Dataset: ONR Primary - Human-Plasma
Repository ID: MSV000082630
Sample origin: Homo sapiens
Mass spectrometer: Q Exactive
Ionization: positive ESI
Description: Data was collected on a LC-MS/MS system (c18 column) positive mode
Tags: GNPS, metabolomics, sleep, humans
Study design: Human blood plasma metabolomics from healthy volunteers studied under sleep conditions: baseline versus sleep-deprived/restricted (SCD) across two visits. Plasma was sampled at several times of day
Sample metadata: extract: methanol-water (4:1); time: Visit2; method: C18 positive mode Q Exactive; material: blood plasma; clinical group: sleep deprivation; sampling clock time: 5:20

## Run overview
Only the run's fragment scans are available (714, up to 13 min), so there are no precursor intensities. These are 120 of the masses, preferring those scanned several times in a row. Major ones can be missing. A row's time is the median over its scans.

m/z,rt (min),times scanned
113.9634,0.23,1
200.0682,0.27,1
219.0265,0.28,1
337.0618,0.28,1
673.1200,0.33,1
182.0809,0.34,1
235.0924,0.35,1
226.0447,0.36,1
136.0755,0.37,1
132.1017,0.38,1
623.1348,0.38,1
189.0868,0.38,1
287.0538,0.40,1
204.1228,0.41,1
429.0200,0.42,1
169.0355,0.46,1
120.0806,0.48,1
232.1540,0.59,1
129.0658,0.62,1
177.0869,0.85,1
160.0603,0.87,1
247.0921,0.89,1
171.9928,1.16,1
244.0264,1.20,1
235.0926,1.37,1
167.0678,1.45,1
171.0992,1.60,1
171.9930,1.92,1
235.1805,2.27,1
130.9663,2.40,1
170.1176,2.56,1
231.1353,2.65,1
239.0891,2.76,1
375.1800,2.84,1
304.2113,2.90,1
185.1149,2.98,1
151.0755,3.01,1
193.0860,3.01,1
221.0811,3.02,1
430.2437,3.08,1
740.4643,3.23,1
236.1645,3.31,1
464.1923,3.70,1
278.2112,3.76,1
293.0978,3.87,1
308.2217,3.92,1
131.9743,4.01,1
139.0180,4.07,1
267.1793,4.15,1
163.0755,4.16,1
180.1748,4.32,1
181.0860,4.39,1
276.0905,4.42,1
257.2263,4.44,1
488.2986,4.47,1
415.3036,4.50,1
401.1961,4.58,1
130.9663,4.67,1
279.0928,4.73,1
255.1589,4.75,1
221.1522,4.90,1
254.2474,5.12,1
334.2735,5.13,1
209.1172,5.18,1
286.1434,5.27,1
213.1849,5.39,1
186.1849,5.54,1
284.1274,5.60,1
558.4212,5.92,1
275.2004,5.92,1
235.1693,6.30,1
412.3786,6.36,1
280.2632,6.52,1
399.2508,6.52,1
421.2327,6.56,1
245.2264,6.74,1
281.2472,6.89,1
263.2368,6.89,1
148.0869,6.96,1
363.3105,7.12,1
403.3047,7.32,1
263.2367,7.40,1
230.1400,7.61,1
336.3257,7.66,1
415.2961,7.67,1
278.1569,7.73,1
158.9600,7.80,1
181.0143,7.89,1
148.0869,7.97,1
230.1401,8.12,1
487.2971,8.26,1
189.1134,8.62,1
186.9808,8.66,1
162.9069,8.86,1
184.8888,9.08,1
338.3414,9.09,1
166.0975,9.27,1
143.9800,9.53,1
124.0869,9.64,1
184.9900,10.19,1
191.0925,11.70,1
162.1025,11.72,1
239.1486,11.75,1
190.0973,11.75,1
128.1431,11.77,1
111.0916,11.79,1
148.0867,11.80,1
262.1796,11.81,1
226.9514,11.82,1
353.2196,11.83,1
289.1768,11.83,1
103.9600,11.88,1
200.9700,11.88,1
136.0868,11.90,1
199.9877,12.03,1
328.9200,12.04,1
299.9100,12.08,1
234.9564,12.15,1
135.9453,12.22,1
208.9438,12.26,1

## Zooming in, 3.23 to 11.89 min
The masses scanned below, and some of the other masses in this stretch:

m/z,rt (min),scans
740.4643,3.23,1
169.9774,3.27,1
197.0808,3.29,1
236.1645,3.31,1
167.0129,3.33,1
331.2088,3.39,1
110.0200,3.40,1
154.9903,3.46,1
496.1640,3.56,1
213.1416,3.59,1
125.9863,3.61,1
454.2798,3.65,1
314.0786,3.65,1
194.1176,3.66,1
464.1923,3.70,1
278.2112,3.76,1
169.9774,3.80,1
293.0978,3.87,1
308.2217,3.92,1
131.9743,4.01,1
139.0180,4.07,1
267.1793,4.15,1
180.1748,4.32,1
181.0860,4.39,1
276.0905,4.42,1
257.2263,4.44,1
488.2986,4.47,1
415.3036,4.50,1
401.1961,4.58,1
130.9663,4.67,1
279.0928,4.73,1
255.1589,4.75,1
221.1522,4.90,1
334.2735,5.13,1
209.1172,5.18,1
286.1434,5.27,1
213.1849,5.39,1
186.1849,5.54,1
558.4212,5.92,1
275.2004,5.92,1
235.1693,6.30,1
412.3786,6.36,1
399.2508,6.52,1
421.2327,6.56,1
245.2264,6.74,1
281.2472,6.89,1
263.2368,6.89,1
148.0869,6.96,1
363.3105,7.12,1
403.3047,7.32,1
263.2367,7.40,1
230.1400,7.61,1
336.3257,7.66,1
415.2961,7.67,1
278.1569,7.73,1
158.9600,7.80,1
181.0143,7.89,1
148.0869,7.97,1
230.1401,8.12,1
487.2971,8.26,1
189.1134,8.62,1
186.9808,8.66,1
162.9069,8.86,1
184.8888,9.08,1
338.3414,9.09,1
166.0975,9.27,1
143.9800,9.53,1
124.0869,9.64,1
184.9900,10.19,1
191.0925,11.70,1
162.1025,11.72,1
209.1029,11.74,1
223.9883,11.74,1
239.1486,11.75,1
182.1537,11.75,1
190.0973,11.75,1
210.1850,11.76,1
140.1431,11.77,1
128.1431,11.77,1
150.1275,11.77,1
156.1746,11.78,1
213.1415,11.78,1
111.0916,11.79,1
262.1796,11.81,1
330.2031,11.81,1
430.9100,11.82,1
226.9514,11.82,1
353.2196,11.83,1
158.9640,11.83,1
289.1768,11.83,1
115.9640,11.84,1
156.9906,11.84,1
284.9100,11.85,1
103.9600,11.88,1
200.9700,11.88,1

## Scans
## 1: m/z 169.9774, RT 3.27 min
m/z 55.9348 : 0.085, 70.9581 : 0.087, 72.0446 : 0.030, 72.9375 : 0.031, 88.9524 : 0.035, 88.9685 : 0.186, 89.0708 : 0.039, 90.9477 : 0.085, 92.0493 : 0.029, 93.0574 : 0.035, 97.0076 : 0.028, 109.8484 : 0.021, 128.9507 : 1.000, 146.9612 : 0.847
Reads as inorganic or metal-containing ion.

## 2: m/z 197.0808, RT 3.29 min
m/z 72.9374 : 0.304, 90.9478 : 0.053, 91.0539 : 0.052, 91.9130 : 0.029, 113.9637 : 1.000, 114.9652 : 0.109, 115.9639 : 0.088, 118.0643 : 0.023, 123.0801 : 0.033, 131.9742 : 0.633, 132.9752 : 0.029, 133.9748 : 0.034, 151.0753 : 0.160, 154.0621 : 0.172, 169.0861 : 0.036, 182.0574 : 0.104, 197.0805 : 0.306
C10H13O4+; most likely C10H12O4 as [M+H]+. No structure assigned. Some main peaks are unassigned, so the spectrum may be mixed.

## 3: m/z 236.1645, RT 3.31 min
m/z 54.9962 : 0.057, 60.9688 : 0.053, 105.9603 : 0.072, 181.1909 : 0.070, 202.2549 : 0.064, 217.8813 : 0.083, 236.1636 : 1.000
Ion formula probably C14H22NO2+.

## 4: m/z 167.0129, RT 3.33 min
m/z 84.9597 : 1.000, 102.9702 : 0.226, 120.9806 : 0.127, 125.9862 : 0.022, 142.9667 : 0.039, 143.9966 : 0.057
Reads as inorganic or metal-containing ion.

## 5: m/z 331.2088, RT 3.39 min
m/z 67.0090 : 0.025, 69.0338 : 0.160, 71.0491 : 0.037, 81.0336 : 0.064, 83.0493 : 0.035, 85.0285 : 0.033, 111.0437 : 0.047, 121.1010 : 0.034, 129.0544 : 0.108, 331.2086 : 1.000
[M+Na]+ of C15H32O6; best candidate, uncertain: PPG (5), CC(O)COC(C)COC(C)COC(C)COC(C)CO. This ion alone may not settle the call.
Annotated peaks: 69.0338 C4H5O+; 71.0491 C4H7O+; 81.0336 C5H5O+; 83.0493 C5H7O+; 85.0285 C4H5O2+; 111.0437 C6H7O2+; 121.1010 C9H13+; 129.0544 C6H9O3+; 331.2086 C15H32NaO6+ precursor

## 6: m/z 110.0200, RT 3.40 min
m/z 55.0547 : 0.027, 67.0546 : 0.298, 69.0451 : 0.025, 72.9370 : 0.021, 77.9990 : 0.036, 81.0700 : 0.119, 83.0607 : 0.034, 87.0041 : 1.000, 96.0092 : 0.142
Reads as inorganic or metal-containing ion. A better scan would help confirm this.

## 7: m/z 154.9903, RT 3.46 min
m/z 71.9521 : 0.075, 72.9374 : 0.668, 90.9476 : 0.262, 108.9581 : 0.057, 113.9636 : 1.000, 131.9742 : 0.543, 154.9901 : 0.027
Reads as inorganic or metal-containing ion.

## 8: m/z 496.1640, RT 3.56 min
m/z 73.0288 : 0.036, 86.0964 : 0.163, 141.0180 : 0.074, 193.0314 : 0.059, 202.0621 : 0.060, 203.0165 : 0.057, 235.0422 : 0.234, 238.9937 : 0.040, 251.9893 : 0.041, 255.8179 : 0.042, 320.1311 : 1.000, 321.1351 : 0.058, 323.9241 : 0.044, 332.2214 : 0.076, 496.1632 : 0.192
Candidate ion formulas, none certain: C23H30NO9S+ 0.31. Mass differences fit C6H8O6 to 320.1311. Fragments with one fitting formula: 141.0180 C6H5O4+, 86.0964 C5H12N+. Often a marker: 86.0964 (leucine or isoleucine immonium); isomers are possible.

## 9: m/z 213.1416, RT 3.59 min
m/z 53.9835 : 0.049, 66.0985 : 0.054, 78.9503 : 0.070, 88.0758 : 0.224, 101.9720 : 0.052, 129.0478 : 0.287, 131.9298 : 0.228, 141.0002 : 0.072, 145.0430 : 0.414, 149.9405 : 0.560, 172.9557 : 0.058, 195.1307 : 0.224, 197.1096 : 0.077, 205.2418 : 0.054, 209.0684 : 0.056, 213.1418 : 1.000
Mass differences fit H2O to 195.1307.

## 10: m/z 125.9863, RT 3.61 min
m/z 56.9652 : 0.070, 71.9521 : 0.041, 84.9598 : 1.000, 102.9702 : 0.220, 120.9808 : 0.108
Probably not a sample metabolite as such: calcium adduct ion, CaC3H4NO2+.

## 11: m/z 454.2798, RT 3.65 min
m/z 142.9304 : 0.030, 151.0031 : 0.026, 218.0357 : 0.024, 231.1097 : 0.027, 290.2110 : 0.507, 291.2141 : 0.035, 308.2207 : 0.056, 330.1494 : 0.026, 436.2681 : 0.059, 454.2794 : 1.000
C24H40NO7+; most likely C24H39NO7 as [M+H]+. No structure assigned.
Annotated peaks: 290.2110 C18H28NO2+; 436.2681 C24H38NO6+; 454.2794 C24H40NO7+ precursor

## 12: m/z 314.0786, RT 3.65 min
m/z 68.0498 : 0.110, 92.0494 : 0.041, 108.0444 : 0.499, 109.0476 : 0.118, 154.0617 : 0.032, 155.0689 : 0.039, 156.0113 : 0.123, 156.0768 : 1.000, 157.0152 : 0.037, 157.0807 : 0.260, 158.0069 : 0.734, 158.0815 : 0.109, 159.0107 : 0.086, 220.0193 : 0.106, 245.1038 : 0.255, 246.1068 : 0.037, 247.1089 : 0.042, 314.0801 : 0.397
Fragments with one fitting formula: 156.0768 C6H10N3O2+, 108.0444 C6H6NO+, 68.0498 C4H6N+.

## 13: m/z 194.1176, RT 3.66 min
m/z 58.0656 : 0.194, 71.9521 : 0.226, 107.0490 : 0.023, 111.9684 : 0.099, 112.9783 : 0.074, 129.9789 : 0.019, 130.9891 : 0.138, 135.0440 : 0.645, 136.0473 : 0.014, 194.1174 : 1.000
C11H16NO2+; most likely C11H16NO2 as [M]+. No structure assigned.
Annotated peaks: 58.0656 C3H8N+; 135.0440 C8H7O2+; 194.1174 C11H16NO2+ precursor
Chance of each structure for C11H16NO2 [M]+: (4-carboxyphenyl)methyl-trimethylazanium, C[N+](C)(C)Cc1ccc(C(=O)O)cc1: 0.48; (3-carboxyphenyl)methyl-trimethylazanium, C[N+](C)(C)Cc1cccc(C(=O)O)c1: 0.03; not listed: 0.49

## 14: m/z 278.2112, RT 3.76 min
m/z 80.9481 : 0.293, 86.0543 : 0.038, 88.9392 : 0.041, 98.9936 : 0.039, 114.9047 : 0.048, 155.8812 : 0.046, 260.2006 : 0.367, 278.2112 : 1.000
Composition C17H28NO2+; not identified further.

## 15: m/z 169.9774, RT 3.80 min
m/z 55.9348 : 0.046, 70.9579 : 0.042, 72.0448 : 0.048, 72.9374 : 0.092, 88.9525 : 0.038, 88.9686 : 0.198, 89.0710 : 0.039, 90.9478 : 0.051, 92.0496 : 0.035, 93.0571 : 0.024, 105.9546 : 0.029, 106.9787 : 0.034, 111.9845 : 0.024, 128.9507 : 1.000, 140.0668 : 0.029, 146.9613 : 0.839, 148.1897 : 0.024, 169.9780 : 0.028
Reads as inorganic or metal-containing ion.

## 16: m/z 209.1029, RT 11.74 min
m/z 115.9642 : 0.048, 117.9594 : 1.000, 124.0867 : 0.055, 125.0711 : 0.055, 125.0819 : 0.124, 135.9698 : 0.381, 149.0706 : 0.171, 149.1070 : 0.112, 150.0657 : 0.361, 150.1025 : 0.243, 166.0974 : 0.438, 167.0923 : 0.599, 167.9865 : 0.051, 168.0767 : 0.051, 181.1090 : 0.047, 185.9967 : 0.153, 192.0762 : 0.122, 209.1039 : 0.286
Composition C9H13N4O2+; not identified further.
Annotated peaks: 124.0867 C6H10N3+; 125.0711 C6H9N2O+; 125.0819 C5H9N4+; 149.0706 C8H9N2O+; 150.0657 C7H8N3O+; 150.1025 C8H12N3+; 166.0974 C8H12N3O+; 167.0923 C7H11N4O+; 168.0767 C7H10N3O2+; 181.1090 C8H13N4O+; 192.0762 C9H10N3O2+; 209.1039 C9H13N4O2+ precursor
Chance of each structure for C9H12N4O2 [M+H]+: N-(2-acetamido-6-methylpyrimidin-4-yl)acetamide, CC(=O)Nc1cc(C)nc(NC(C)=O)n1: 0.10; not listed: 0.90

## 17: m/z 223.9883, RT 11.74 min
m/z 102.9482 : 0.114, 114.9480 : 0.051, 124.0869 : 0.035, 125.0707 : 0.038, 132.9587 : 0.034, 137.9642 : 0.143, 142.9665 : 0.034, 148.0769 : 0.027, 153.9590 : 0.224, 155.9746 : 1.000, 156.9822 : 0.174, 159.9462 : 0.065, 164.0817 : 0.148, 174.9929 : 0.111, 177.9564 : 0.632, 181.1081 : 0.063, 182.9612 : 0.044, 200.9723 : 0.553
Reads as inorganic or metal-containing ion.

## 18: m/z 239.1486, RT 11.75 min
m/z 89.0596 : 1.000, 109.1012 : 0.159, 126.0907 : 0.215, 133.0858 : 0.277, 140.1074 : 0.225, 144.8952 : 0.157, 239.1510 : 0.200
[M+H]+ of C10H22O6, probably pentaethylene glycol, OCCOCCOCCOCCOCCO.
Annotated peaks: 89.0596 C4H9O2+ from *CCOCCO; 109.1012 C8H13+; 133.0858 C6H13O3+ from *CCOCCOCCO; 239.1510 C10H23O6+ precursor
Chance of each structure for C10H22O6 [M+H]+: pentaethylene glycol, OCCOCCOCCOCCOCCO: 0.72; not listed: 0.28

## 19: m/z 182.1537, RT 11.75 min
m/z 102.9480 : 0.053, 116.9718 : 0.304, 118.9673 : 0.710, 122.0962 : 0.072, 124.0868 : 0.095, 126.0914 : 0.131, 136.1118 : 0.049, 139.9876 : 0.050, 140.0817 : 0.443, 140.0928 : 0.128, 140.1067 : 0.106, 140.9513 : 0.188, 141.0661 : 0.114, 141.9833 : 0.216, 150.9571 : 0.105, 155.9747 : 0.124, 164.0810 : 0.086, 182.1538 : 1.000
Ion formula probably C11H20NO+. This ion alone may not settle the call. Some main peaks are unassigned, so the spectrum may be mixed.

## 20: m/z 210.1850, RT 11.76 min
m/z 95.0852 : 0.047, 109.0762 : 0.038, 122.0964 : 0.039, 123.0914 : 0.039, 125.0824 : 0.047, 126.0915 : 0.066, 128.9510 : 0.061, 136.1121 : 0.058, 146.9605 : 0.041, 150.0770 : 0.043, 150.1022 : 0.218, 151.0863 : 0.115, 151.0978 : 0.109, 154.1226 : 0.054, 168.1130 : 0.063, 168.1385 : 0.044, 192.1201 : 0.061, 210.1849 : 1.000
Ion formula probably C13H24NO+. A better scan would help confirm this.

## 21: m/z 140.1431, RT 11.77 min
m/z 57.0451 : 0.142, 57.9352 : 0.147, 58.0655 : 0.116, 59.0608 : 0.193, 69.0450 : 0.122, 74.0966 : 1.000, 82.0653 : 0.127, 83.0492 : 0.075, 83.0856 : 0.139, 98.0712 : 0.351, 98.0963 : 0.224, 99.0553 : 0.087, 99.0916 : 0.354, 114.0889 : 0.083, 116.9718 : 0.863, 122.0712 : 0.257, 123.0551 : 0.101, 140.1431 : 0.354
Ion formula probably C9H18N+.

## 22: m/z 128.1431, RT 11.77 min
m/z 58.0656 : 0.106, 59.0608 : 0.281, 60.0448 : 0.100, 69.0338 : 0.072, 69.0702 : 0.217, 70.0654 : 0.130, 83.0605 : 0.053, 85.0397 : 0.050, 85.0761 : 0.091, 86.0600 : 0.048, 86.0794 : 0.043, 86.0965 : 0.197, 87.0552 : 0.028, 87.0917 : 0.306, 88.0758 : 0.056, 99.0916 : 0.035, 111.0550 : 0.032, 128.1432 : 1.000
C8H18N+; most likely C8H17N as [M+H]+. No structure assigned.

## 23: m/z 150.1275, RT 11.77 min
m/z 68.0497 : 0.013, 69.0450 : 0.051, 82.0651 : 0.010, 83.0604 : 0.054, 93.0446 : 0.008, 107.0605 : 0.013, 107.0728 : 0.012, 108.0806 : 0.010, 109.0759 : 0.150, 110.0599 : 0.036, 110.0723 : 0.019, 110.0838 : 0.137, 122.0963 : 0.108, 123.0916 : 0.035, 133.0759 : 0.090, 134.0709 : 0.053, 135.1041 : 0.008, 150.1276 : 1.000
Composition C10H16N+; not identified further.

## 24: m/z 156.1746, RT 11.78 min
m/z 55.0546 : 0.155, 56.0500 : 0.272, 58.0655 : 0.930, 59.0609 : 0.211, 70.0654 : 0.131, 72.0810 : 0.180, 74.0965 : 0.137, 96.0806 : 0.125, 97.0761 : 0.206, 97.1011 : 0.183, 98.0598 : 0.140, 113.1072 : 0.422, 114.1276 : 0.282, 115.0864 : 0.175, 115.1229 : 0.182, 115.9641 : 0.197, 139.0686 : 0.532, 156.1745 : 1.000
Composition C10H22N+; not identified further.

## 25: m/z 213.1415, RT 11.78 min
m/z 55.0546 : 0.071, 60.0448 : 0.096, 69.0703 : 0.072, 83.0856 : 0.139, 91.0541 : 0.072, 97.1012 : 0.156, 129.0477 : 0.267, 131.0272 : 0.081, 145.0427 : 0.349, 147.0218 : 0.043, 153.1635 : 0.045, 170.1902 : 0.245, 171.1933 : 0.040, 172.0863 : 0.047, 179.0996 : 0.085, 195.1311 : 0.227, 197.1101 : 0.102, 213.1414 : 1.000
Mass differences fit H2O to 195.1311. Fragments with one fitting formula: 153.1635 C11H21+, 97.1012 C7H13+, 83.0856 C6H11+, 69.0703 C5H9+, 55.0546 C4H7+.

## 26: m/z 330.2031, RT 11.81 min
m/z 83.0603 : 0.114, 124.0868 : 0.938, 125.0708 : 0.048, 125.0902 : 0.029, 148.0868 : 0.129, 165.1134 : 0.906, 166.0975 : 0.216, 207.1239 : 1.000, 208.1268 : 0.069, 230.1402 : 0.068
Fragments with one fitting formula: 166.0975 C8H12N3O+, 165.1134 C8H13N4+, 124.0868 C6H10N3+, 83.0603 C4H7N2+.

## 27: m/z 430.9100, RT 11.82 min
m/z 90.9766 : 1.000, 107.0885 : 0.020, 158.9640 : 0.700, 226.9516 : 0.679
Reads as salt cluster ion.

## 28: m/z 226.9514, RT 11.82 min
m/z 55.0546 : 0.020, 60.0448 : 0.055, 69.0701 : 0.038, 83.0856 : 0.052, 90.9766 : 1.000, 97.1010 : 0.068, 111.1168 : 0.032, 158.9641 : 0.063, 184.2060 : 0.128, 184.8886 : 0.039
Reads as salt cluster ion.

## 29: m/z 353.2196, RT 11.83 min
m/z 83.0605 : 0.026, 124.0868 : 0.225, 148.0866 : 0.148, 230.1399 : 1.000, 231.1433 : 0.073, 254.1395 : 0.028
Ion formula probably C18H25N8+. This ion alone may not settle the call.
Annotated peaks: 124.0868 C6H10N3+; 148.0866 C8H10N3+; 230.1399 C12H16N5+

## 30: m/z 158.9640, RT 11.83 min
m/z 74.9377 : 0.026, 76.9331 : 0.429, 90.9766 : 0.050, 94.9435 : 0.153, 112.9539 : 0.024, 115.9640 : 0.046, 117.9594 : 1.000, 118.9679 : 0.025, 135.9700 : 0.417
Reads as salt cluster ion.

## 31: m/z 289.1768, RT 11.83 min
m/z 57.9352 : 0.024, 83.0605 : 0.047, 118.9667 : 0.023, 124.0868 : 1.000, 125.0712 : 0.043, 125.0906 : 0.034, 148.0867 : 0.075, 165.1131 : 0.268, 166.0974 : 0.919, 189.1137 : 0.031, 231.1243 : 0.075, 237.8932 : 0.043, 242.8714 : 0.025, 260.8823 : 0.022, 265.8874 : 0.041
C14H21N6O+; most likely C14H20N6O as [M+H]+. No structure assigned. A better scan would help confirm this.
Annotated peaks: 83.0605 C4H7N2+; 124.0868 C6H10N3+; 125.0712 C6H9N2O+; 148.0867 C8H10N3+; 165.1131 C8H13N4+; 166.0974 C8H12N3O+; 231.1243 C12H15N4O+

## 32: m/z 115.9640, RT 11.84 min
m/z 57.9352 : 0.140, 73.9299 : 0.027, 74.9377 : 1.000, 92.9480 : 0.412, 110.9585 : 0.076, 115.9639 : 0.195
Reads as inorganic or metal-containing ion.

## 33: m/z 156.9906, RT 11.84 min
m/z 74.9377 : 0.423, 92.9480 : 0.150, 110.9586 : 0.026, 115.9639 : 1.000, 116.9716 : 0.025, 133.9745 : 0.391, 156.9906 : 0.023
Reads as inorganic or metal-containing ion.

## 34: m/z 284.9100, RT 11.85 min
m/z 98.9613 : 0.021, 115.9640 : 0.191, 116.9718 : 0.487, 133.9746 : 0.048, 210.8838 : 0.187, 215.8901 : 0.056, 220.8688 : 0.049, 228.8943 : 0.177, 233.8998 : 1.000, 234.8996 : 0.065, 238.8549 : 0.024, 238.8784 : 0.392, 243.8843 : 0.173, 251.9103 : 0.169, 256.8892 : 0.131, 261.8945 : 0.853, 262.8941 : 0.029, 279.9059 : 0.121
Reads as inorganic or metal-containing ion.

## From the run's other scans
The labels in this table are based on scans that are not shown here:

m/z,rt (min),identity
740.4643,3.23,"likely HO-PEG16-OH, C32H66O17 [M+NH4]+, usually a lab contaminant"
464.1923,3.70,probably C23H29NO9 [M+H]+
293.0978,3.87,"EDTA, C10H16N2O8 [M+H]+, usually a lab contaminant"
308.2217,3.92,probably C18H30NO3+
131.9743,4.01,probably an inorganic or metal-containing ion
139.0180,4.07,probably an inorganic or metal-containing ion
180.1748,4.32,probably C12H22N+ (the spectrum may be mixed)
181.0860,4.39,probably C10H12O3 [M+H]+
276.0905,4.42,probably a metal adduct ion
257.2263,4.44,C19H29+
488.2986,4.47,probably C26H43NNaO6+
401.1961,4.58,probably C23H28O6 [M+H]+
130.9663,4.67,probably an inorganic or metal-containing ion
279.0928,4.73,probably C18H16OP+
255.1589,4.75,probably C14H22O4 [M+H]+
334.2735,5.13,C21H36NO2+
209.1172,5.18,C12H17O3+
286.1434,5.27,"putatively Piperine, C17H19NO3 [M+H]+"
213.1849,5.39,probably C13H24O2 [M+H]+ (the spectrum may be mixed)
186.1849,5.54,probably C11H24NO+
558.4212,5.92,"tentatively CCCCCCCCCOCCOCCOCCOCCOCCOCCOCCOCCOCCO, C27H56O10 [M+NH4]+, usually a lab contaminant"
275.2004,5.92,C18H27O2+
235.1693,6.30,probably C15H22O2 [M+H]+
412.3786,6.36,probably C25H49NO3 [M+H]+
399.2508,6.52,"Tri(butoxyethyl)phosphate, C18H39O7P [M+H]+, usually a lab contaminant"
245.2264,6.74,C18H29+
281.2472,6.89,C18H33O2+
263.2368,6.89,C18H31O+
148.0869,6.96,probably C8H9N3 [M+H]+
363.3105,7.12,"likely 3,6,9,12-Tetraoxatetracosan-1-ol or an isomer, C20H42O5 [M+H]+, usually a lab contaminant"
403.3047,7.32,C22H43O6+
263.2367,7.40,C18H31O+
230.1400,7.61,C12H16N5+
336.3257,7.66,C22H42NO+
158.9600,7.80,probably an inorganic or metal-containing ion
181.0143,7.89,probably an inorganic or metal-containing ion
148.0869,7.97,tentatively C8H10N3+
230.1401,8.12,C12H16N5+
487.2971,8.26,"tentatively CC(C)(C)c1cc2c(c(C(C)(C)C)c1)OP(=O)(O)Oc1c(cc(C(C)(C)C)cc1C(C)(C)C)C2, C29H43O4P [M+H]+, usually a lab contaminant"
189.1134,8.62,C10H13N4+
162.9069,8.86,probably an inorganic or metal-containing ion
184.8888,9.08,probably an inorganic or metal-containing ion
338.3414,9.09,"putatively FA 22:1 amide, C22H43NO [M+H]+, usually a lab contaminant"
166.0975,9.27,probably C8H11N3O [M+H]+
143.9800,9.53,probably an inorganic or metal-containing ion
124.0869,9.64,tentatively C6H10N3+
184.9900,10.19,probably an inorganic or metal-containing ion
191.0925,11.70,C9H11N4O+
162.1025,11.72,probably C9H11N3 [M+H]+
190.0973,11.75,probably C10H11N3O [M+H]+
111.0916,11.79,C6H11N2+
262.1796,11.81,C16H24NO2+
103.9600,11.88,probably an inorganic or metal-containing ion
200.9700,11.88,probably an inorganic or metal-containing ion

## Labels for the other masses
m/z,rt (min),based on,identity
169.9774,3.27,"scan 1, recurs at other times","probably an inorganic or metal-containing ion (perhaps background, or a peak's tail)"
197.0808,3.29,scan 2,probably C10H12O4 [M+H]+ (the spectrum may be mixed)
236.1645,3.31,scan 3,tentatively C14H22NO2+
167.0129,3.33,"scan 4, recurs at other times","probably an inorganic or metal-containing ion (perhaps background, or a peak's tail)"
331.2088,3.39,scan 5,"tentatively PPG (5), C15H32O6 [M+Na]+, usually a lab contaminant"
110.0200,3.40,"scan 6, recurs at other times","probably an inorganic or metal-containing ion (perhaps background, or a peak's tail)"
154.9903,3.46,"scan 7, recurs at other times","probably an inorganic or metal-containing ion (perhaps background, or a peak's tail)"
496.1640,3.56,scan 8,unknown
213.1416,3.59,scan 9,unknown
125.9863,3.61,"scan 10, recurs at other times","probably a calcium adduct ion (perhaps background, or a peak's tail)"
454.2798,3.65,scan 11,probably C24H39NO7 [M+H]+
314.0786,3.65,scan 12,unknown
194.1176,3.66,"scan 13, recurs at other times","probably C11H16NO2 [M]+ (perhaps background, or a peak's tail)"
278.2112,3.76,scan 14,probably C17H28NO2+
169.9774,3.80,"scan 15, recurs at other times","probably an inorganic or metal-containing ion (perhaps background, or a peak's tail)"
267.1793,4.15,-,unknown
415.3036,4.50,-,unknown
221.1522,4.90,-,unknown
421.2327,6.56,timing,"probably [M+Na]+ of the molecule that gives 399.2508 (Tri(butoxyethyl)phosphate), usually a lab contaminant"
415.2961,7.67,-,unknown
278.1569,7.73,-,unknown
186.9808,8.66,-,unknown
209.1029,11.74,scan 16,C9H13N4O2+
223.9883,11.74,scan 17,probably an inorganic or metal-containing ion
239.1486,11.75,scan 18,"likely pentaethylene glycol, C10H22O6 [M+H]+, usually a lab contaminant"
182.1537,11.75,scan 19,tentatively C11H20NO+ (the spectrum may be mixed)
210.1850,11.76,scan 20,tentatively C13H24NO+
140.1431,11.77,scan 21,tentatively C9H18N+
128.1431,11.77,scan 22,probably C8H17N [M+H]+
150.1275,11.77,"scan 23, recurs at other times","probably C10H16N+ (perhaps background, or a peak's tail)"
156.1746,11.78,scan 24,probably C10H22N+
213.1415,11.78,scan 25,unknown
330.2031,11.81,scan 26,unknown
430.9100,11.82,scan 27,probably a salt cluster ion
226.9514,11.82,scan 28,probably a salt cluster ion
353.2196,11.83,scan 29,tentatively C18H25N8+
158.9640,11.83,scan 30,probably a salt cluster ion
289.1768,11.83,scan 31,probably C14H20N6O [M+H]+
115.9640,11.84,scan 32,probably an inorganic or metal-containing ion
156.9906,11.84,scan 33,probably an inorganic or metal-containing ion
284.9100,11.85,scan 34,probably an inorganic or metal-containing ion

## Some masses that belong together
- At 6.52 min, 2 masses probably come from one molecule, Tri(butoxyethyl)phosphate (C18H39O7P), usually a lab contaminant: 399.2508 [M+H]+ and 421.2327 [M+Na]+.